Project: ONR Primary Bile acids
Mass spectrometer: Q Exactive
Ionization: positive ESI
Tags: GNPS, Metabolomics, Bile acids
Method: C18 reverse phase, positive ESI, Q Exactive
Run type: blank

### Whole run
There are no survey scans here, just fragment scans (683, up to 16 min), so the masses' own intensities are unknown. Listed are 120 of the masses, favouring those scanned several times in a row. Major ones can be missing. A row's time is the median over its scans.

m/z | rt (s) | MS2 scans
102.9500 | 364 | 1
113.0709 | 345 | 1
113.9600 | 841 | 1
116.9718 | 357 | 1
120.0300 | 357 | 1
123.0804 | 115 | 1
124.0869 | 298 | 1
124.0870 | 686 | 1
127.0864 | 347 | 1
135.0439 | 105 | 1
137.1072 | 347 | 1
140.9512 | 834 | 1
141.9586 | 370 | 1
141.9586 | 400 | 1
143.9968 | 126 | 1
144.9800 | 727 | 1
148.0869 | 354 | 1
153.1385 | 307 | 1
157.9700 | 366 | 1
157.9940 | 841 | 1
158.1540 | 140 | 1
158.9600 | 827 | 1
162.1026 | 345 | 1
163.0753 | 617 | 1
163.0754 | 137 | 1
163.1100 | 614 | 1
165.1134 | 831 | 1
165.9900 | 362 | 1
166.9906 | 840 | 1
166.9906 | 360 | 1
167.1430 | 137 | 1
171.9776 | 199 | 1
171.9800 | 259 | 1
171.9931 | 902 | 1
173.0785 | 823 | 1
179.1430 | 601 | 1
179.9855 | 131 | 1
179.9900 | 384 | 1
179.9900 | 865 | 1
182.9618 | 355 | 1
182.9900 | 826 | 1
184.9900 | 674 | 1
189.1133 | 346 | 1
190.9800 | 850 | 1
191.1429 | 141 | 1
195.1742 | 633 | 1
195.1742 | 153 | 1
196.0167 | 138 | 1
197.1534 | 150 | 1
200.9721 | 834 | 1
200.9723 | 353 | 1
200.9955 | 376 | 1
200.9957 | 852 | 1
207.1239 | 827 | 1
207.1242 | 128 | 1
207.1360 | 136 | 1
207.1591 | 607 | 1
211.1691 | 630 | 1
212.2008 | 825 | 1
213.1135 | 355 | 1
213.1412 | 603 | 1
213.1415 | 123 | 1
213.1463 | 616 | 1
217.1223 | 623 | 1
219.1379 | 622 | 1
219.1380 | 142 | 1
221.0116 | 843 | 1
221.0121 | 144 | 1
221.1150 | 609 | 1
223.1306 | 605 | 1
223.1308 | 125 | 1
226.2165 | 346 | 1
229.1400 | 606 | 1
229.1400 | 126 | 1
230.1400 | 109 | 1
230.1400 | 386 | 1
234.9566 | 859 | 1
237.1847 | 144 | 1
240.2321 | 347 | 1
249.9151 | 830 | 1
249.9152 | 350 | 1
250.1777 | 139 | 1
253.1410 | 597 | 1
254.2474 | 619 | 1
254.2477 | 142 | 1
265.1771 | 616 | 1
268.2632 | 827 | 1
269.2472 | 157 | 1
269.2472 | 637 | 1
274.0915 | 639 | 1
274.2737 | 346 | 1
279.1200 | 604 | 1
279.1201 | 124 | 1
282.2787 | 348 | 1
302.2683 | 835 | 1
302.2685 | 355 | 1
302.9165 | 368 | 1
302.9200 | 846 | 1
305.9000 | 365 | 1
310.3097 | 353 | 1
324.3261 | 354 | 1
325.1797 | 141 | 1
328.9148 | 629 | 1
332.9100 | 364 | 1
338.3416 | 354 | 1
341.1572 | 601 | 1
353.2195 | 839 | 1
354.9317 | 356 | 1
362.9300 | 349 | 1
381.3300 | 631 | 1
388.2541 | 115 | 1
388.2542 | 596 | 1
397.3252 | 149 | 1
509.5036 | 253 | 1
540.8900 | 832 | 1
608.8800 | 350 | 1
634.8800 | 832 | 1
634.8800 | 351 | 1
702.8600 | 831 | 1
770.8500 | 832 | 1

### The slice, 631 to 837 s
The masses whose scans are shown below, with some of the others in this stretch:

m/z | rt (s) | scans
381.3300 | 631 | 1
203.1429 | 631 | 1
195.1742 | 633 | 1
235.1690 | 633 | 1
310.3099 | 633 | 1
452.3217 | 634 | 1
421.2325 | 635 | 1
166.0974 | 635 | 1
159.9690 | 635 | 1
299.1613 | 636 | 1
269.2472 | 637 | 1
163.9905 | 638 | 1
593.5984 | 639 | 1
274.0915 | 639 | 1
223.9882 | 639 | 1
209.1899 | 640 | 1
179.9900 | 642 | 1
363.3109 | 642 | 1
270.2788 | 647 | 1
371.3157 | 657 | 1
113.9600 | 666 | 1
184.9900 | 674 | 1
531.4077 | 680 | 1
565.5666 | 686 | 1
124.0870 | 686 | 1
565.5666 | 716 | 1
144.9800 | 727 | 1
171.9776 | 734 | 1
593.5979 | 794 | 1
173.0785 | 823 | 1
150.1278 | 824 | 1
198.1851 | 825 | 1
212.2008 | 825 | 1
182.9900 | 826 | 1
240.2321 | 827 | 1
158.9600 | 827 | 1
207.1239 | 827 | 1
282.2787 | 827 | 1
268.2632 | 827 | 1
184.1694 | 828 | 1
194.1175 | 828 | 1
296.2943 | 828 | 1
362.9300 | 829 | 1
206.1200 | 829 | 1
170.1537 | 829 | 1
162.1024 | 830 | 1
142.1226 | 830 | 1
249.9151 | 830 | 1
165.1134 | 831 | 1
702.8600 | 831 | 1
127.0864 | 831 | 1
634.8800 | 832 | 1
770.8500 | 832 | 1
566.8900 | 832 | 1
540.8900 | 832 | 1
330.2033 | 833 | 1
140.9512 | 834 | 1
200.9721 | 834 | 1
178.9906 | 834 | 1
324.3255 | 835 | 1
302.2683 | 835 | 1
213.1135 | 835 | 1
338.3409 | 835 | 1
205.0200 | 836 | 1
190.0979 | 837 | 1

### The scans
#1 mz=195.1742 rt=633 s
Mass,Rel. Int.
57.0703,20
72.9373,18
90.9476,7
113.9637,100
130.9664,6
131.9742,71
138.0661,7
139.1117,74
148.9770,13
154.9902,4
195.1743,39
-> Best ion formula, uncertain: C13H23O+. This spectrum alone may not be enough to confirm it. Much of the strong signal is not assigned to this ion.

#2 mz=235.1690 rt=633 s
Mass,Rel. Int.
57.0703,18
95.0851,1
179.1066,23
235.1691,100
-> [M+H]+ of C15H22O2; a weak lead is 3,5-Ditert-butyl-4-hydroxybenzaldehyde, CC(C)(C)c1cc(C=O)cc(C(C)(C)C)c1O or something close to it.
Chance of each structure for C15H22O2 [M+H]+:
  3,5-Ditert-butyl-4-hydroxybenzaldehyde, CC(C)(C)c1cc(C=O)cc(C(C)(C)C)c1O, p=44%
  3,5-Di-tert-butylsalicylaldehyde, CC(C)(C)c1cc(C=O)c(O)c(C(C)(C)C)c1, p=6%
  none of these, p=50%
Assigned peaks:
  m/z 235.1691 C15H23O2+ precursor
  m/z 179.1066 C11H15O2+ loss of C4H8
  m/z 95.0851 C7H11+
  m/z 57.0703 C4H9+

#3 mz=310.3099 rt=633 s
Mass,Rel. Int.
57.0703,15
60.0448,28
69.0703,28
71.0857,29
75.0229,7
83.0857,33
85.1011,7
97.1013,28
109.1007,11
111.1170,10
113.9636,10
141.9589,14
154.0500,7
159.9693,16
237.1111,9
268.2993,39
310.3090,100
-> The ion is C20H40NO+.
Assigned peaks:
  m/z 310.3090 C20H40NO+ precursor
  m/z 268.2993 C18H38N+ loss of C2H2O
  m/z 111.1170 C8H15+
  m/z 109.1007 C8H13+
  m/z 97.1013 C7H13+
  m/z 85.1011 C6H13+
  m/z 83.0857 C6H11+
  m/z 71.0857 C5H11+
  m/z 69.0703 C5H9+
  m/z 60.0448 C2H6NO+
  m/z 57.0703 C4H9+

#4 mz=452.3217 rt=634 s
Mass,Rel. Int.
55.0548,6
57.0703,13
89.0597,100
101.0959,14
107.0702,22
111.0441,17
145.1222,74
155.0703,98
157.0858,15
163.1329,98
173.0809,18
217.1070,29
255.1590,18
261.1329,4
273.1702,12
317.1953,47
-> Likely Bis[2-(2-butoxyethoxy)ethyl] hexandioate, CCCCOCCOCCOC(=O)CCCCC(=O)OCCOCCOCCCC (C22H42O8, [M+NH4]+).
Chance of each structure for C22H42O8 [M+NH4]+:
  Bis[2-(2-butoxyethoxy)ethyl] hexandioate, CCCCOCCOCCOC(=O)CCCCC(=O)OCCOCCOCCCC, p=70%
  none of these, p=30%
Assigned peaks:
  m/z 217.1070 C10H17O5+
  m/z 173.0809 C8H13O4+
  m/z 163.1329 C8H19O3+ (*OCCOCCOCCCC)
  m/z 157.0858 C8H13O3+
  m/z 155.0703 C8H11O3+
  m/z 145.1222 C8H17O2+ (*CCOCCOCCCC)
  m/z 111.0441 C6H7O2+
  m/z 107.0702 C4H11O3+
  m/z 101.0959 C6H13O+ (*CCOCCCC)
  m/z 89.0597 C4H9O2+
  m/z 57.0703 C4H9+ (*CCCC)
  m/z 55.0548 C4H7+

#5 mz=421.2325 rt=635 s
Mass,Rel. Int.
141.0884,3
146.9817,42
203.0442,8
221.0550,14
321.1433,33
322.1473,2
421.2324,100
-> Ion C18H39NaO7P+, likely [M+Na]+ of C18H39O7P; structure open. Likely class: Organic phosphoric acids and derivatives.
Assigned peaks:
  m/z 421.2324 C18H39NaO7P+ precursor
  m/z 321.1433 C12H27NaO6P+
  m/z 221.0550 C6H15NaO5P+
  m/z 203.0442 C6H13NaO4P+
  m/z 146.9817 C2H5NaO4P+
  m/z 141.0884 C6H14NaO2+

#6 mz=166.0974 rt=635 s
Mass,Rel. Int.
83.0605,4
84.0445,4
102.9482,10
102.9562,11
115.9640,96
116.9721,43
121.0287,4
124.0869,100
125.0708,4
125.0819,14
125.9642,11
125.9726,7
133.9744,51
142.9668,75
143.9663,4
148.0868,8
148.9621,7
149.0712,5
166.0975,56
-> Best ion formula, uncertain: C8H12N3O+. This scan alone may not settle the call. Much of the strong signal is not assigned to this ion.

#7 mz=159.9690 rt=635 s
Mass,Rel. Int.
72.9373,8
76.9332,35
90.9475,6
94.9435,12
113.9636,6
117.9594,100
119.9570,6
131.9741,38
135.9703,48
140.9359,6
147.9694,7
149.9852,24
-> Reads as inorganic or metal-containing ion.

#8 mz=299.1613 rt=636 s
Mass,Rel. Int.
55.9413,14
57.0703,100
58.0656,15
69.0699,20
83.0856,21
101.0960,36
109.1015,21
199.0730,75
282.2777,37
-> Likely Bis(2-butoxyethyl) hydrogen phosphate, CCCCOCCOP(=O)(O)OCCOCCCC (C12H27O6P, [M+H]+). Likely class: Organic phosphoric acids and derivatives.
Chance of each structure for C12H27O6P [M+H]+:
  Bis(2-butoxyethyl) hydrogen phosphate, CCCCOCCOP(=O)(O)OCCOCCCC, p=81%
  bis[2-(2-methylpropoxy)ethyl] hydrogen phosphate, CC(C)COCCOP(=O)(O)OCCOCC(C)C, p=5%
  none of these, p=14%
Assigned peaks:
  m/z 199.0730 C6H16O5P+ (*OP(=O)(O)OCCOCCCC)
  m/z 109.1015 C8H13+
  m/z 101.0960 C6H13O+ (*CCOCCCC)
  m/z 83.0856 C6H11+
  m/z 69.0699 C5H9+
  m/z 57.0703 C4H9+ (*CCCC)

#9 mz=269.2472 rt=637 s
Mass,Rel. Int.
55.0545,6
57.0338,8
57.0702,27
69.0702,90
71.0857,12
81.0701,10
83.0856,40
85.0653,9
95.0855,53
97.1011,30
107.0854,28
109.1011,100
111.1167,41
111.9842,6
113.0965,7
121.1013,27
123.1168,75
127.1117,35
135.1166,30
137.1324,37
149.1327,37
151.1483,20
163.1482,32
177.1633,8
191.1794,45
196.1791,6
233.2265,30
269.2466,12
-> Ion C17H33O2+, likely [M+H]+ of C17H32O2; structure open.
Chance of each structure for C17H32O2 [M+H]+:
  CC(O)CC1C(C)(O)CCC2C(C)(C)CCCC21C, p=16%
  none of these, p=84%
Assigned peaks:
  m/z 269.2466 C17H33O2+ precursor
  m/z 233.2265 C17H29+ loss of 2 H2O
  m/z 191.1794 C14H23+
  m/z 151.1483 C11H19+
  m/z 137.1324 C10H17+
  m/z 135.1166 C10H15+
  m/z 127.1117 C8H15O+
  m/z 123.1168 C9H15+
  m/z 121.1013 C9H13+
  m/z 113.0965 C7H13O+
  m/z 111.1167 C8H15+
  m/z 109.1011 C8H13+
  m/z 107.0854 C8H11+
  m/z 97.1011 C7H13+
  m/z 95.0855 C7H11+
  m/z 85.0653 C5H9O+
  m/z 83.0856 C6H11+
  m/z 81.0701 C6H9+
  m/z 71.0857 C5H11+
  m/z 69.0702 C5H9+
  m/z 57.0702 C4H9+
  m/z 57.0338 C3H5O+
  m/z 55.0545 C4H7+

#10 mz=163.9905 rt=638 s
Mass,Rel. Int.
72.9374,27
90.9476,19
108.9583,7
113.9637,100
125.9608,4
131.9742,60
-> Reads as inorganic or metal-containing ion.

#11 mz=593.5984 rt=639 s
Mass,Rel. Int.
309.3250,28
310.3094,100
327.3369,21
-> [M+H]+ of C38H76N2O2; a weak lead is CCCCCCCCCCCCCCCCCC(=O)NCCNC(=O)CCCCCCCCCCCCCCCCC or something close to it. Likely class: Fatty Acyls.
Chance of each structure for C38H76N2O2 [M+H]+:
  CCCCCCCCCCCCCCCCCC(=O)NCCNC(=O)CCCCCCCCCCCCCCCCC, p=43%
  none of these, p=57%
Assigned peaks:
  m/z 327.3369 C20H43N2O+
  m/z 310.3094 C20H40NO+

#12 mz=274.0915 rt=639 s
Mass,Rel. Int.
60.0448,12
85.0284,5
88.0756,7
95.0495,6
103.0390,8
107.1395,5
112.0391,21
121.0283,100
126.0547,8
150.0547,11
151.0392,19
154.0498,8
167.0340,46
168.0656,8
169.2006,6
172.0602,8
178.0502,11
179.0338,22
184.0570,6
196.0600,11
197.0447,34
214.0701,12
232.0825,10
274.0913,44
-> The ion is C11H16NO7+.
Assigned peaks:
  m/z 274.0913 C11H16NO7+ precursor
  m/z 232.0825 C9H14NO6+ loss of C2H2O
  m/z 214.0701 C9H12NO5+ loss of C2H4O2
  m/z 197.0447 C9H9O5+ loss of C2H7NO2
  m/z 196.0600 C9H10NO4+ loss of C2H6O3
  m/z 179.0338 C9H7O4+
  m/z 178.0502 C9H8NO3+
  m/z 172.0602 C7H10NO4+
  m/z 168.0656 C8H10NO3+
  m/z 167.0340 C8H7O4+
  m/z 154.0498 C7H8NO3+
  m/z 151.0392 C8H7O3+
  m/z 150.0547 C8H8NO2+
  m/z 126.0547 C6H8NO2+
  m/z 121.0283 C7H5O2+
  m/z 112.0391 C5H6NO2+
  m/z 103.0390 C4H7O3+
  m/z 95.0495 C6H7O+
  m/z 88.0756 C4H10NO+
  m/z 85.0284 C4H5O2+
  m/z 60.0448 C2H6NO+

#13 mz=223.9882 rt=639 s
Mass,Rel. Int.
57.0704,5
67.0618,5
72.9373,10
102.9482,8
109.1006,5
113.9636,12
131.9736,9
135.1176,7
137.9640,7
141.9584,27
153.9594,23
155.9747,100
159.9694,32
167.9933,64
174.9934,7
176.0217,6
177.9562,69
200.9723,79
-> Reads as inorganic or metal-containing ion.

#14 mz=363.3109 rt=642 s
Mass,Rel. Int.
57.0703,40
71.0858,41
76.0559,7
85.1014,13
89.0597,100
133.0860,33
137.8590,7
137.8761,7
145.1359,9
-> [M+H]+ of C20H42O5: 3,6,9,12-Tetraoxatetracosan-1-ol, CCCCCCCCCCCCOCCOCCOCCOCCO, or an isomer much like it. Likely class: Organooxygen compounds.
Chance of each structure for C20H42O5 [M+H]+:
  3,6,9,12-Tetraoxatetracosan-1-ol, CCCCCCCCCCCCOCCOCCOCCOCCO, p=45%
  none of these, p=55%
Assigned peaks:
  m/z 85.1014 C6H13+
  m/z 71.0858 C5H11+
  m/z 57.0703 C4H9+

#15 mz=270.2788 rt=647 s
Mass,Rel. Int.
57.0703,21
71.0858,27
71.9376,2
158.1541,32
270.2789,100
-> Ion C17H36NO+, likely [M+H]+ of C17H35NO; structure open.
Chance of each structure for C17H35NO [M+H]+:
  N,N-bis(2-ethylhexyl)formamide, CCCCC(CC)CN(C=O)CC(CC)CCCC, p=15%
  N,N-dioctylformamide, CCCCCCCCN(C=O)CCCCCCCC, p=6%
  N-octylnonanamide, CCCCCCCCNC(=O)CCCCCCCC, p=4%
  none of these, p=75%
Assigned peaks:
  m/z 270.2789 C17H36NO+ precursor
  m/z 158.1541 C9H20NO+
  m/z 71.0858 C5H11+
  m/z 57.0703 C4H9+

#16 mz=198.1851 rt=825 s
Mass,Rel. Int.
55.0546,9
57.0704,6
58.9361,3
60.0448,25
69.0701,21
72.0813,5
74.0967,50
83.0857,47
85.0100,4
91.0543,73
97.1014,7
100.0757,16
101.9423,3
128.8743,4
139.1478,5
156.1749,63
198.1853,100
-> Ion C12H24NO+, likely [M+H]+ of C12H23NO; structure open.
Assigned peaks:
  m/z 198.1853 C12H24NO+ precursor
  m/z 156.1749 C10H22N+ loss of C2H2O
  m/z 139.1478 C10H19+ loss of C2H5NO
  m/z 100.0757 C5H10NO+ loss of C7H14
  m/z 97.1014 C7H13+
  m/z 91.0543 C7H7+
  m/z 83.0857 C6H11+
  m/z 74.0967 C4H12N+
  m/z 72.0813 C4H10N+
  m/z 69.0701 C5H9+
  m/z 60.0448 C2H6NO+
  m/z 57.0704 C4H9+
  m/z 55.0546 C4H7+

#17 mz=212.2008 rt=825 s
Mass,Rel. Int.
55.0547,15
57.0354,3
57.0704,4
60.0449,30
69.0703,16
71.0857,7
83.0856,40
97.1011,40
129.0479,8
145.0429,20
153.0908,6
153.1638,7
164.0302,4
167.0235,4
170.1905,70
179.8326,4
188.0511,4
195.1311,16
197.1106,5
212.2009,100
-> The ion is C13H26NO+.
Assigned peaks:
  m/z 212.2009 C13H26NO+ precursor
  m/z 170.1905 C11H24N+ loss of C2H2O
  m/z 153.1638 C11H21+ loss of C2H5NO
  m/z 97.1011 C7H13+
  m/z 83.0856 C6H11+
  m/z 71.0857 C5H11+
  m/z 69.0703 C5H9+
  m/z 60.0449 C2H6NO+
  m/z 57.0704 C4H9+
  m/z 55.0547 C4H7+

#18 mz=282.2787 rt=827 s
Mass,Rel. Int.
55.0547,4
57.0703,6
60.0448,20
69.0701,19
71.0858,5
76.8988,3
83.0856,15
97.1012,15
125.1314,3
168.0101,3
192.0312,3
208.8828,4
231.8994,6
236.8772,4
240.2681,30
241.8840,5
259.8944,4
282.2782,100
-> The ion is C18H36NO+.
Chance of each structure:
  N-[(E)-hexadec-2-enyl]acetamide, CCCCCCCCCCCCCC=CCNC(C)=O as [M+H]+, p=26%
  N-[(2S,3R)-3-hydroxyhexadecan-2-yl]acetamide, CCCCCCCCCCCCCC(O)C(C)NC(C)=O as [M+H-H2O]+, p=8%
  none of these, p=66%
Assigned peaks:
  m/z 282.2782 C18H36NO+ precursor
  m/z 240.2681 C16H34N+ loss of C2H2O
  m/z 97.1012 C7H13+
  m/z 83.0856 C6H11+
  m/z 71.0858 C5H11+
  m/z 69.0701 C5H9+
  m/z 60.0448 C2H6NO+
  m/z 57.0703 C4H9+
  m/z 55.0547 C4H7+

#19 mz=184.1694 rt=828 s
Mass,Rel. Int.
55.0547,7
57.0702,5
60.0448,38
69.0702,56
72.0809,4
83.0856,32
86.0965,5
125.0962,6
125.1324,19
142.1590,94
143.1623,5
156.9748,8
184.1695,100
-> The ion is C11H22NO+.
Assigned peaks:
  m/z 184.1695 C11H22NO+ precursor
  m/z 142.1590 C9H20N+ loss of C2H2O
  m/z 125.1324 C9H17+ loss of C2H5NO
  m/z 125.0962 C8H13O+ loss of C3H9N
  m/z 86.0965 C5H12N+ loss of C6H10O
  m/z 83.0856 C6H11+
  m/z 72.0809 C4H10N+
  m/z 69.0702 C5H9+
  m/z 60.0448 C2H6NO+
  m/z 57.0702 C4H9+
  m/z 55.0547 C4H7+

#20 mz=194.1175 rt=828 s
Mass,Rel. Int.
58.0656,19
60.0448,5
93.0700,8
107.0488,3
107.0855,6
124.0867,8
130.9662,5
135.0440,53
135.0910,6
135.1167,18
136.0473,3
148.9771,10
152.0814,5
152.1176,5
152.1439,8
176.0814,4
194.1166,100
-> The ion is C11H16NO2+.
Chance of each structure for C11H16NO2 [M]+:
  (4-carboxyphenyl)methyl-trimethylazanium, C[N+](C)(C)Cc1ccc(C(=O)O)cc1, p=21%
  none of these, p=79%
Assigned peaks:
  m/z 194.1166 C11H16NO2+ precursor
  m/z 135.1167 C10H15+ loss of CHNO2
  m/z 135.0440 C8H7O2+ loss of C3H9N
  m/z 107.0855 C8H11+ loss of C3H5NO2
  m/z 107.0488 C7H7O+ loss of C4H9NO
  m/z 93.0700 C7H9+
  m/z 60.0448 C2H6NO+
  m/z 58.0656 C3H8N+

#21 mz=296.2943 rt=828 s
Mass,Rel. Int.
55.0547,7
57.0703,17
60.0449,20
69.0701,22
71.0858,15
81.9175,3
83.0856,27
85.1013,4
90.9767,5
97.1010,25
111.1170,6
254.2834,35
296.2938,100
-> The ion is C19H38NO+.
Assigned peaks:
  m/z 296.2938 C19H38NO+ precursor
  m/z 254.2834 C17H36N+ loss of C2H2O
  m/z 111.1170 C8H15+
  m/z 97.1010 C7H13+
  m/z 85.1013 C6H13+
  m/z 83.0856 C6H11+
  m/z 71.0858 C5H11+
  m/z 69.0701 C5H9+
  m/z 60.0449 C2H6NO+
  m/z 57.0703 C4H9+
  m/z 55.0547 C4H7+

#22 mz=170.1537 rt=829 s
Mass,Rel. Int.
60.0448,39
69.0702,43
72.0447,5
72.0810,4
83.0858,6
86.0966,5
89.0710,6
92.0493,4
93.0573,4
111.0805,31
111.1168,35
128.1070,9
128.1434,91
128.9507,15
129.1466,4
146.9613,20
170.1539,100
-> The ion is C10H20NO+.
Assigned peaks:
  m/z 170.1539 C10H20NO+ precursor
  m/z 128.1434 C8H18N+ loss of C2H2O
  m/z 128.1070 C7H14NO+ loss of C3H6
  m/z 111.1168 C8H15+ loss of C2H5NO
  m/z 111.0805 C7H11O+ loss of C3H9N
  m/z 86.0966 C5H12N+ loss of C5H8O
  m/z 83.0858 C6H11+ loss of C4H9NO
  m/z 72.0810 C4H10N+ loss of C6H10O
  m/z 72.0447 C3H6NO+ loss of C7H14
  m/z 69.0702 C5H9+
  m/z 60.0448 C2H6NO+

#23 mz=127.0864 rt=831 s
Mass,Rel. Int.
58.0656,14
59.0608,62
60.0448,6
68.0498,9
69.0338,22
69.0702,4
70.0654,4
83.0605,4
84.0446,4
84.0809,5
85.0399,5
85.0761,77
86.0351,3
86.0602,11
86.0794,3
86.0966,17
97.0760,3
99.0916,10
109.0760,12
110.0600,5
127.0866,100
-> The ion is C6H11N2O+.
Assigned peaks:
  m/z 127.0866 C6H11N2O+ precursor
  m/z 110.0600 C6H8NO+ loss of NH3
  m/z 109.0760 C6H9N2+ loss of H2O
  m/z 99.0916 C5H11N2+ loss of CO
  m/z 97.0760 C5H9N2+ loss of CH2O
  m/z 86.0602 C4H8NO+ loss of C2H3N
  m/z 85.0761 C4H9N2+ loss of C2H2O
  m/z 85.0399 C3H5N2O+ loss of C3H6
  m/z 84.0809 C5H10N+ loss of HNCO
  m/z 84.0446 C4H6NO+ loss of C2H5N
  m/z 83.0605 C4H7N2+ loss of C2H4O
  m/z 70.0654 C4H8N+ loss of C2H3NO
  m/z 69.0702 C5H9+ loss of CH2N2O
  m/z 69.0338 C4H5O+ loss of C2H6N2
  m/z 68.0498 C4H6N+ loss of C2H5NO
  m/z 60.0448 C2H6NO+ loss of C4H5N
  m/z 59.0608 C2H7N2+ loss of C4H4O
  m/z 58.0656 C3H8N+ loss of C3H3NO

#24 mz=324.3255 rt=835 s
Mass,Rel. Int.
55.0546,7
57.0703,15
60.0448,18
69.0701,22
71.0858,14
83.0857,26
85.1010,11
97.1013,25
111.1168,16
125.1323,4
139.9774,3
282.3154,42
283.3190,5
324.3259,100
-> The ion is C21H42NO+.
Assigned peaks:
  m/z 324.3259 C21H42NO+ precursor
  m/z 282.3154 C19H40N+ loss of C2H2O
  m/z 125.1323 C9H17+
  m/z 111.1168 C8H15+
  m/z 97.1013 C7H13+
  m/z 85.1010 C6H13+
  m/z 83.0857 C6H11+
  m/z 71.0858 C5H11+
  m/z 69.0701 C5H9+
  m/z 60.0448 C2H6NO+
  m/z 57.0703 C4H9+
  m/z 55.0546 C4H7+

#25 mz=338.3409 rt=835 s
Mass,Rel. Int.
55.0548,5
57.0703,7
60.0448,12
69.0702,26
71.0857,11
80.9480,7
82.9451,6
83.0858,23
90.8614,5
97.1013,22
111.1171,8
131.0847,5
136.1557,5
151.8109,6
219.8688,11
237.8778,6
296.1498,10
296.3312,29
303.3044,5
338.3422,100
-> The ion is C22H44NO+.
Assigned peaks:
  m/z 338.3422 C22H44NO+ precursor
  m/z 303.3044 C22H39+ loss of H2O + NH3
  m/z 296.3312 C20H42N+ loss of C2H2O
  m/z 111.1171 C8H15+
  m/z 97.1013 C7H13+
  m/z 83.0858 C6H11+
  m/z 71.0857 C5H11+
  m/z 69.0702 C5H9+
  m/z 60.0448 C2H6NO+
  m/z 57.0703 C4H9+
  m/z 55.0548 C4H7+

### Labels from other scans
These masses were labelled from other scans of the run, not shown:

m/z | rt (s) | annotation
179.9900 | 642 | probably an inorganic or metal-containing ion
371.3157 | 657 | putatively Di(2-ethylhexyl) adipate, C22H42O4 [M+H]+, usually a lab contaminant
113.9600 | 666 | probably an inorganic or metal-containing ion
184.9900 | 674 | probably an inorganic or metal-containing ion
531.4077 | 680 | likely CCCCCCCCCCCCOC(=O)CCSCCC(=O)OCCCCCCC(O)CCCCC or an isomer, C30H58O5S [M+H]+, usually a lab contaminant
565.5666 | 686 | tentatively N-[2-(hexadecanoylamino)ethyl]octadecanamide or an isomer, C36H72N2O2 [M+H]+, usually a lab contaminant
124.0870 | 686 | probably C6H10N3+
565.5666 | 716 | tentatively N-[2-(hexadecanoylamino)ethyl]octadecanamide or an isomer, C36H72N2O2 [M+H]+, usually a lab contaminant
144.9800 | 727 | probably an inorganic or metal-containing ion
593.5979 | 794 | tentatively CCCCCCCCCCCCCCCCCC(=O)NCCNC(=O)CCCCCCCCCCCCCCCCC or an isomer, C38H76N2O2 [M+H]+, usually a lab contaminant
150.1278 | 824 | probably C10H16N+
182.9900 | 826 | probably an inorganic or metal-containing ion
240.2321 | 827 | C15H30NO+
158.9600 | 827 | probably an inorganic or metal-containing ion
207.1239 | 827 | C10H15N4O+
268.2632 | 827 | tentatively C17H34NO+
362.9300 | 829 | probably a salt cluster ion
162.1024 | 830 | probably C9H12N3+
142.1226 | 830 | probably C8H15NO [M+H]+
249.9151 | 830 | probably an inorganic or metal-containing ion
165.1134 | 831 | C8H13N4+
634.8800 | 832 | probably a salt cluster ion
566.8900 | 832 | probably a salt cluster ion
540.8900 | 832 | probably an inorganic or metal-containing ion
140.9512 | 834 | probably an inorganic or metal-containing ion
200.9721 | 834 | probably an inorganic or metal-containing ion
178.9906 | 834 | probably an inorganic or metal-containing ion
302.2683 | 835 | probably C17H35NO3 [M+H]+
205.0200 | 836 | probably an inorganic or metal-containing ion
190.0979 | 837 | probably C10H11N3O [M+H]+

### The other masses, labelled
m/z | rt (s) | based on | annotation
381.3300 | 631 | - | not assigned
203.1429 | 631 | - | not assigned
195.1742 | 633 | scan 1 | tentatively C13H23O+ (the spectrum may be mixed)
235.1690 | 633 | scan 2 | tentatively 3,5-Ditert-butyl-4-hydroxybenzaldehyde or an isomer, C15H22O2 [M+H]+, usually a lab contaminant
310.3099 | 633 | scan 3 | C20H40NO+
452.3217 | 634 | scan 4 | likely Bis[2-(2-butoxyethoxy)ethyl] hexandioate, C22H42O8 [M+NH4]+, usually a lab contaminant
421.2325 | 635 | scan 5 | probably C18H39O7P [M+Na]+
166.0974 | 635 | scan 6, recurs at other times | tentatively C8H12N3O+ (the spectrum may be mixed) (perhaps background, or a peak's tail)
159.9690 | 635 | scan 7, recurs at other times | probably an inorganic or metal-containing ion (perhaps background, or a peak's tail)
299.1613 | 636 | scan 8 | likely Bis(2-butoxyethyl) hydrogen phosphate, C12H27O6P [M+H]+, usually a lab contaminant
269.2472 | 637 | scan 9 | probably C17H32O2 [M+H]+
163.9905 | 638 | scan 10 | probably an inorganic or metal-containing ion
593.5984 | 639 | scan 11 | tentatively CCCCCCCCCCCCCCCCCC(=O)NCCNC(=O)CCCCCCCCCCCCCCCCC or an isomer, C38H76N2O2 [M+H]+, usually a lab contaminant
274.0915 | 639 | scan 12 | C11H16NO7+
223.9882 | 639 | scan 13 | probably an inorganic or metal-containing ion
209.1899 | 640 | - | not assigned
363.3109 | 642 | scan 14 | 3,6,9,12-Tetraoxatetracosan-1-ol or an isomer, C20H42O5 [M+H]+, usually a lab contaminant
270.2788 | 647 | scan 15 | probably C17H35NO [M+H]+
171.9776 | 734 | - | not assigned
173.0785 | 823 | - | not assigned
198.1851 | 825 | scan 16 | probably C12H23NO [M+H]+
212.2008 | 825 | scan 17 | C13H26NO+
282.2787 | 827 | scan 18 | C18H36NO+
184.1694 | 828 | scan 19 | C11H22NO+
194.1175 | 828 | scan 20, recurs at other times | C11H16NO2+ (perhaps background, or a peak's tail)
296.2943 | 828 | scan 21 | C19H38NO+
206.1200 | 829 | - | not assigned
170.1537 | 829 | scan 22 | C10H20NO+
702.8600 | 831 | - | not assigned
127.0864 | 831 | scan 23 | C6H11N2O+
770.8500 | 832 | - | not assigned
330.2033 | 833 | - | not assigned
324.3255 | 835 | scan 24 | C21H42NO+
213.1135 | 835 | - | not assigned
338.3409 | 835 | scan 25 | C22H44NO+